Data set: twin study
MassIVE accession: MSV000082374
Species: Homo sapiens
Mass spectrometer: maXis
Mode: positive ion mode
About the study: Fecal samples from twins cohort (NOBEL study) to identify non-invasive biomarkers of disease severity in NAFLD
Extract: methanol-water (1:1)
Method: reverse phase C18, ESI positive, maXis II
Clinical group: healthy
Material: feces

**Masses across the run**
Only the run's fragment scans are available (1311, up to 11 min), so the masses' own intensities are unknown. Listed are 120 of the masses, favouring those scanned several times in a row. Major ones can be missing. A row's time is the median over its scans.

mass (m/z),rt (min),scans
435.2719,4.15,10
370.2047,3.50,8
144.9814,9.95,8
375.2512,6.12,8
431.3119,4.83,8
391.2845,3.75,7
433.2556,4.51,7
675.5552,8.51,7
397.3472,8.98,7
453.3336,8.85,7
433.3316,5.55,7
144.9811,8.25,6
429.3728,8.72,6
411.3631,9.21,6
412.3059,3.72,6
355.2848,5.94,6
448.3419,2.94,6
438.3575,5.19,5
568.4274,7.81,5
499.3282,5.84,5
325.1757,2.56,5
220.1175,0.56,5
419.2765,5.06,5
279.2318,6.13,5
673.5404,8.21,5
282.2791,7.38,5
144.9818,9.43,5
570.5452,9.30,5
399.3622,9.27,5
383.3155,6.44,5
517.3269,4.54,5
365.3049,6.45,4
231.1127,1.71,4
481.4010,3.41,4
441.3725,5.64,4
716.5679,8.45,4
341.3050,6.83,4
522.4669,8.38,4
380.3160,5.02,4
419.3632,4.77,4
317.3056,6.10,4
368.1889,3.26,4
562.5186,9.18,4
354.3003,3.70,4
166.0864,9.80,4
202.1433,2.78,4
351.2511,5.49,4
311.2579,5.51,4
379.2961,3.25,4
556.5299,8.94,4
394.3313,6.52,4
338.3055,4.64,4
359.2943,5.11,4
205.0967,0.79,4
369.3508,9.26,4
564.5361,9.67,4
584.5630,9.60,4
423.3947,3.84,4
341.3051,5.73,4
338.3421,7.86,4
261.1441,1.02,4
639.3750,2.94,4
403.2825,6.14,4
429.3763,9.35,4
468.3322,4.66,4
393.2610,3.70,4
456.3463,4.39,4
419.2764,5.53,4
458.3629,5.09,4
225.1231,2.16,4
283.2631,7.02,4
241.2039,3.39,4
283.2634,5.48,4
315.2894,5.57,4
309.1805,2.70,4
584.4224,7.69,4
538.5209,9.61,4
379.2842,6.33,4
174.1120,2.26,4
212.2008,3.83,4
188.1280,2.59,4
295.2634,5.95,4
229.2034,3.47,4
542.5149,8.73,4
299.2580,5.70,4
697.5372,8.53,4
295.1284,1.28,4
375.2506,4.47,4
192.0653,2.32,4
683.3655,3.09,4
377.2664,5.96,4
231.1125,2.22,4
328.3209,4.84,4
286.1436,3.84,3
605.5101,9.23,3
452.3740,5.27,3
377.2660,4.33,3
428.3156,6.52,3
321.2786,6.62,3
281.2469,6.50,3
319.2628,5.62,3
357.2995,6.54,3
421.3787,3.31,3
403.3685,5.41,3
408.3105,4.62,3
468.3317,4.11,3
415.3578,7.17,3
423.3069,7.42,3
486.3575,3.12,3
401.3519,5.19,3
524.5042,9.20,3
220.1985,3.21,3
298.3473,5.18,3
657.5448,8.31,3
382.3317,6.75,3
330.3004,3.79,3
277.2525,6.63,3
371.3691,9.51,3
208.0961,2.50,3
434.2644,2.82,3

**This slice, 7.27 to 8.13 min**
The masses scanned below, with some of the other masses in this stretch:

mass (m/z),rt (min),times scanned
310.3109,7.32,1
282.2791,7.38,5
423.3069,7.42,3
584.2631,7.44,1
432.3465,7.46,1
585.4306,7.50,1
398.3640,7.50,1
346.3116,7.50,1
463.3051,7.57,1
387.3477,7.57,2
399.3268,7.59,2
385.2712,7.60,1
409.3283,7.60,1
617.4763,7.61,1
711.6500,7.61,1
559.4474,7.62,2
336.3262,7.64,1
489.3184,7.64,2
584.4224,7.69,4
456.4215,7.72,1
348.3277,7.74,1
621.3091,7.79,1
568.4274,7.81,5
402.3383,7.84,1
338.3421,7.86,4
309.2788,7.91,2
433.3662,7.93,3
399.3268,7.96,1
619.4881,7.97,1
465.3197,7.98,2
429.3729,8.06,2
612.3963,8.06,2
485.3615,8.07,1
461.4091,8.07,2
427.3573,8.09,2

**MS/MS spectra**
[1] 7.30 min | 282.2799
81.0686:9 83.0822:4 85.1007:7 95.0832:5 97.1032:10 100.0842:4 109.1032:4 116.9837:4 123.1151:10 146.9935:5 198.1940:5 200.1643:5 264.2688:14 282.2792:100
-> Ion formula probably C18H36NO+.

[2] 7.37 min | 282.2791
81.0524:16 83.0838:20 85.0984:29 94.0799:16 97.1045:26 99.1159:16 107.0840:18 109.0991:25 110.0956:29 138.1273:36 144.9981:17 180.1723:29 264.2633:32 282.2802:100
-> The ion is C18H36NO+. Much of the strong signal is not assigned to this ion.

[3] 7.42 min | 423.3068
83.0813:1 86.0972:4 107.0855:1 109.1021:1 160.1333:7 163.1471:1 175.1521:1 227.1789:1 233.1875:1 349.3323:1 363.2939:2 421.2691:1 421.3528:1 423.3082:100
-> By mass alone: 163.1471 C12H19+, 160.1333 C8H18NO2+, 107.0855 C8H11+, 86.0972 C5H12N+.

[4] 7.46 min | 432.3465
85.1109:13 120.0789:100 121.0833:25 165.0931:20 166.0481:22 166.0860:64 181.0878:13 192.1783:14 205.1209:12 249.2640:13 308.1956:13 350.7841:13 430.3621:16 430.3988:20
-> The ion is C27H46NO3+.

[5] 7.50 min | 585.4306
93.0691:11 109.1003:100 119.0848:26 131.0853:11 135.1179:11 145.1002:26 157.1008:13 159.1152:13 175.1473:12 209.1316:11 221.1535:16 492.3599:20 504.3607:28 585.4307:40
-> Level 3: C40H56O3 | [M+H]+ | Antheraxanthin or isomer | CC(C=CC=C(C)C=CC1=C(C)CC(O)CC1(C)C)=CC=CC=C(C)C=CC=C(C)C=CC12OC1(C)CC(O)CC2(C)C. Belongs to Lipids and lipid-like molecules / Prenol lipids.
Annotated peaks:
585.4307 C40H57O3+ precursor
221.1535 C14H21O2+
209.1316 C16H17+
175.1473 C13H19+
159.1152 C12H15+
157.1008 C12H13+
145.1002 C11H13+
131.0853 C10H11+
119.0848 C9H11+
109.1003 C8H13+
93.0691 C7H9+

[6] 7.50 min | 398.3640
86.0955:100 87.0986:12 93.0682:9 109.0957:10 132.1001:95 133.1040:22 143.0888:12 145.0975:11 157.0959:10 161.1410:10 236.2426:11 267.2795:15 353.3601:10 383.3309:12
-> Likely formula C24H47NO3 ([M+H]+, ion C24H48NO3+). Much of the strong signal is not assigned to this ion.

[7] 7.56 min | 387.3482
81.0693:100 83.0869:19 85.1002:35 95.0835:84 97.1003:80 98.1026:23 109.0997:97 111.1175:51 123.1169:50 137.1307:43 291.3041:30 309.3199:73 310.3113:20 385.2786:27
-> Likely formula C23H46O4 ([M+H]+, ion C23H47O4+). (p = 0.94). Class: Fatty Acyls.
Annotated peaks:
291.3041 C21H39+
137.1307 C10H17+
123.1169 C9H15+
111.1175 C8H15+
109.0997 C8H13+
97.1003 C7H13+
85.1002 C6H13+
81.0693 C6H9+
Candidates for C23H46O4 [M+H]+, with the chance of each:
CCCCCCCCCCCCCCCCCC(O)CC(O)COC(C)=O (in silico): 0.19
not listed: 0.81

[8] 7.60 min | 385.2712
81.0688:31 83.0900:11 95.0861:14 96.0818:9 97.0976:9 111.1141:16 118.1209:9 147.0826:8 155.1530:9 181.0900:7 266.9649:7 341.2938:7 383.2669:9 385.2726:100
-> Ion formula probably C23H38NaO3+. Another ion of the same compound would help confirm this.

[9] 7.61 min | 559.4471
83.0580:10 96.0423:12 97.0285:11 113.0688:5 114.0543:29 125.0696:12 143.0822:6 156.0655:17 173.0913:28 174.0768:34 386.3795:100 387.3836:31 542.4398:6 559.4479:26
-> By mass alone: 156.0655 C7H10NO3+, 114.0543 C5H8NO2+, 97.0285 C5H5O2+.

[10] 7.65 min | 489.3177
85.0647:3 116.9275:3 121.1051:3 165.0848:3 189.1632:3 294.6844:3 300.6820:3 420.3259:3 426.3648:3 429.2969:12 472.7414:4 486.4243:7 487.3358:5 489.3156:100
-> Precursor loses C2H4O2 to 429.2969.

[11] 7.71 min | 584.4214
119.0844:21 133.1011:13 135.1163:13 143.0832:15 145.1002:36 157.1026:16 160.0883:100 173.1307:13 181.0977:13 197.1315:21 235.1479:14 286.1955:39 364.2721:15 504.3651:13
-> By mass alone: 145.1002 C11H13+, 135.1163 C10H15+, 133.1011 C10H13+, 119.0844 C9H11+.

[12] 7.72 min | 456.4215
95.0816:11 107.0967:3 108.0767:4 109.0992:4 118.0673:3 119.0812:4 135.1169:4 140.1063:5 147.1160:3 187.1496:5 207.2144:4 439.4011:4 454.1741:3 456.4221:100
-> By mass alone: 147.1160 C11H15+, 135.1169 C10H15+.

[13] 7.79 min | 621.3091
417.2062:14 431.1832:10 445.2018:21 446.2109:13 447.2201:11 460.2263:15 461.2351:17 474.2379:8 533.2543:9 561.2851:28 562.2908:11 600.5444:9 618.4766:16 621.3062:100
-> Ion formula probably C37H41N4O5+. This scan alone may not settle the call. (p = 0.74).
Annotated peaks:
621.3062 C37H41N4O5+ precursor
561.2851 C35H37N4O3+ (loss of C2H4O2)
533.2543 C33H33N4O3+ (loss of C4H8O2)
461.2351 C32H31NO2+•
460.2263 C32H30NO2+ (loss of C5H11N3O3)
447.2201 C31H29NO2+•
446.2109 C31H28NO2+ (loss of C6H13N3O3)
Candidates for C37H40N4O5 [M+H]+, with the chance of each:
C=Cc1c(C)c2cc3nc(c4c5[nH]c(cc6nc(cc1[nH]2)C(C)=C6CC)c(C)c5C(=C)C4(O)C(=O)OC)C(CCC(=O)OCC)C3: 0.24
not listed: 0.76

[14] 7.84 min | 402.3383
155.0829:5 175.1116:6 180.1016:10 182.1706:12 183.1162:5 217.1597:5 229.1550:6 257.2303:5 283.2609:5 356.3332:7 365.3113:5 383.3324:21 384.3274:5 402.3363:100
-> Ion formula probably C26H44NO2+. This scan alone may not settle the call.

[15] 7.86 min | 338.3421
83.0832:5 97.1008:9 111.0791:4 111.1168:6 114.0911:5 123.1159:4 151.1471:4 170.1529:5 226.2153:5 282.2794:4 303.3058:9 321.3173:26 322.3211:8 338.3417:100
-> The ion is C22H44NO+. (p = 1.00). Class: Fatty Acyls.
Annotated peaks:
338.3417 C22H44NO+ precursor
282.2794 C18H36NO+ (loss of C4H8)
226.2153 C14H28NO+ (loss of C8H16)
170.1529 C10H20NO+ (loss of C12H24)
151.1471 C11H19+ (loss of C11H25NO)
123.1159 C9H15+
114.0911 C6H12NO+
111.1168 C8H15+
111.0791 C7H11O+
97.1008 C7H13+

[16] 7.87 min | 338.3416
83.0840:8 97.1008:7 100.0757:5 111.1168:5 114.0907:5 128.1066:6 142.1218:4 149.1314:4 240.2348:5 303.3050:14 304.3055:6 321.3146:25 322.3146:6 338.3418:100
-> Likely formula C22H43NO ([M+H]+, ion C22H44NO+). (p = 0.97). Class: Fatty Acyls.
Annotated peaks:
338.3418 C22H44NO+ precursor
321.3146 C22H41O+ (loss of NH3)
303.3050 C22H39+ (loss of H2O + NH3)
149.1314 C11H17+
142.1218 C8H16NO+ (loss of C14H28)
128.1066 C7H14NO+
114.0907 C6H12NO+
111.1168 C8H15+
100.0757 C5H10NO+
97.1008 C7H13+
83.0840 C6H11+

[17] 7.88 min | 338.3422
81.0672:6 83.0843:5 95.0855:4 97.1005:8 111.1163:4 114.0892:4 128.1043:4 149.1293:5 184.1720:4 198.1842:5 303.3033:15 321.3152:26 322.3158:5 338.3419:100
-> Likely formula C22H43NO ([M+H]+, ion C22H44NO+). (p = 0.96). Class: Fatty Acyls.
Annotated peaks:
338.3419 C22H44NO+ precursor
321.3152 C22H41O+ (loss of NH3)
303.3033 C22H39+ (loss of H2O + NH3)
198.1842 C12H24NO+ (loss of C10H20)
111.1163 C8H15+
97.1005 C7H13+
95.0855 C7H11+
83.0843 C6H11+

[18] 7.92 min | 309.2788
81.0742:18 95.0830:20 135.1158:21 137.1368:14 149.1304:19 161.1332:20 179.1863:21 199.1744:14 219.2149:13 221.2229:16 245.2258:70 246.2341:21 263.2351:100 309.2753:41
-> Likely the lipid FA 18:2 ethyl ester (C20H36O2, [M+H]+).

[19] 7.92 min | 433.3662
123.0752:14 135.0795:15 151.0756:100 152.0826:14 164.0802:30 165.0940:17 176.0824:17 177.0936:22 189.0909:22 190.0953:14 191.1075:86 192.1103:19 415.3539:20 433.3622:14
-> Ion formula probably C28H49O3+. This scan alone may not settle the call.

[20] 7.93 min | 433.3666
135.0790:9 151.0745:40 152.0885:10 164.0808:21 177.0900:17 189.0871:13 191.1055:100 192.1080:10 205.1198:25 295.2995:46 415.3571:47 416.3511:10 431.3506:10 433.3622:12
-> Ion formula probably C28H49O3+. (p = 0.62).
Annotated peaks:
433.3622 C28H49O3+ precursor
415.3571 C28H47O2+ (loss of H2O)
295.2995 C20H39O+ (loss of C8H10O2)
191.1055 C12H15O2+
177.0900 C11H13O2+
151.0745 C9H11O2+
135.0790 C9H11O+
Candidates for C28H48O3 [M+H]+, with the chance of each:
13'-Hydroxy-gamma-tocopherol, Cc1c(O)cc2c(c1C)OC(C)(CCCC(C)CCCC(C)CCCC(C)CO)CC2: 0.10
Cc1c(O)cc2c(c1C)OC(C)(CCCC(C)CCCC(C)CCCC(C)C)C(O)C2 (in silico): 0.03
Cc1cc(O)c(C)c2c1OC(C)(CCCC(C)CCCC(C)CCCC(C)CO)CC2 (in silico): 0.03
not listed: 0.84

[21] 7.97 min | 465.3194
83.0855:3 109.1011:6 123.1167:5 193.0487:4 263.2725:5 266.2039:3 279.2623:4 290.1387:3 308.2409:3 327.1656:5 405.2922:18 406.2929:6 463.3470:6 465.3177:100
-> By mass alone: 123.1167 C9H15+, 109.1011 C8H13+, 83.0855 C6H11+.

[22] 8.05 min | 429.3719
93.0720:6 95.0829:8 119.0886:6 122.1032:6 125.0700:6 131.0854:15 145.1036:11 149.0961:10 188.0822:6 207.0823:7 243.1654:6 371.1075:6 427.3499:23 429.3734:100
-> Ion formula probably C29H49O2+. This scan alone may not settle the call.

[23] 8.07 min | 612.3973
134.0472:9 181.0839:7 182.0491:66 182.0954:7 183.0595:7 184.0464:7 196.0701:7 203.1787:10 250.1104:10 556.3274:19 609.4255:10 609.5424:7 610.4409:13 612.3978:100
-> No confident match or formula.

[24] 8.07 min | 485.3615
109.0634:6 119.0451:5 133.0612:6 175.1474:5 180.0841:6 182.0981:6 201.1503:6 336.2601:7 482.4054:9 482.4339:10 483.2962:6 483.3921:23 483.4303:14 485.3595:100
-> Ion formula probably C29H50NaO4+. Another ion of the same compound would help confirm this.

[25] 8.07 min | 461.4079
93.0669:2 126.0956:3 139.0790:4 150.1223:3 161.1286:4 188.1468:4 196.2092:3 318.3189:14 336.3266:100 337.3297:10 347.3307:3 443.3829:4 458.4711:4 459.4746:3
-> Formula candidates: C29H53N2O2+ 0.10.

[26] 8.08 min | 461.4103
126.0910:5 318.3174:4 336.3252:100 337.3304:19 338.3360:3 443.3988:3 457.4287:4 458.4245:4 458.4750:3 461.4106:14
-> Formula candidates: C29H53N2O2+ 0.92. The first would be C29H52N2O2 as [M+H]+. Under C29H53N2O2+: assigned ions: 336.3252 C22H42NO+, 126.0910 C7H12NO+.

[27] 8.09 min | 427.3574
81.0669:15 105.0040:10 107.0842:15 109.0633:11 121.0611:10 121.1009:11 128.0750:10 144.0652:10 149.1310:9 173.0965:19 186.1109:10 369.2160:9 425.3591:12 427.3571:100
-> Ion formula probably C29H47O2+.

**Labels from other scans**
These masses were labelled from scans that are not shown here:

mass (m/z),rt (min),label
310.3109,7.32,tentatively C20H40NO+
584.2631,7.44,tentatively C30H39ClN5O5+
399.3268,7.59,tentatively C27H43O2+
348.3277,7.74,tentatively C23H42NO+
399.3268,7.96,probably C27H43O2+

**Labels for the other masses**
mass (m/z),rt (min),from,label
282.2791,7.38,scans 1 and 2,tentatively C18H36NO+
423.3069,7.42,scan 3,unknown
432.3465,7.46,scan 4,probably C27H46NO3+
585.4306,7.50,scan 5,"tentatively Antheraxanthin or an isomer, C40H56O3 [M+H]+"
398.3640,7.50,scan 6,probably C24H47NO3 [M+H]+ (the spectrum may be mixed)
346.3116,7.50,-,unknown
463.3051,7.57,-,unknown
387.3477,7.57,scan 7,probably C23H46O4 [M+H]+
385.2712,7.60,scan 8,tentatively C23H38NaO3+
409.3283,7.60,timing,probably [M+Na]+ of the molecule that gives 387.3477 (C23H46O4)
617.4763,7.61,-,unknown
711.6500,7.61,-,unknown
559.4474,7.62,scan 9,unknown
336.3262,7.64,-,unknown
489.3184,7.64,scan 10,unknown
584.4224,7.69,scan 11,unknown
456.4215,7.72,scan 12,unknown
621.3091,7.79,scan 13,tentatively C37H41N4O5+
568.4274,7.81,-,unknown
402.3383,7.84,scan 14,tentatively C26H44NO2+
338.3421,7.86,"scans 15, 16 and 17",probably C22H43NO [M+H]+
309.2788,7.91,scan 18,"likely FA 18:2 ethyl ester, C20H36O2 [M+H]+"
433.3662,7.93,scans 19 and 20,tentatively C28H49O3+
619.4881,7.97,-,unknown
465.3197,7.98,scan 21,unknown
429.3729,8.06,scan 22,tentatively C29H49O2+
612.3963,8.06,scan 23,unknown
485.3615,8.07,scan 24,tentatively C29H50NaO4+
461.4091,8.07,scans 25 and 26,unknown
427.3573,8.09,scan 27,tentatively C29H47O2+

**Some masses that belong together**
- At 7.57 min, 2 masses probably come from one molecule, C23H46O4: 387.3477 [M+H]+ and 409.3283 [M+Na]+.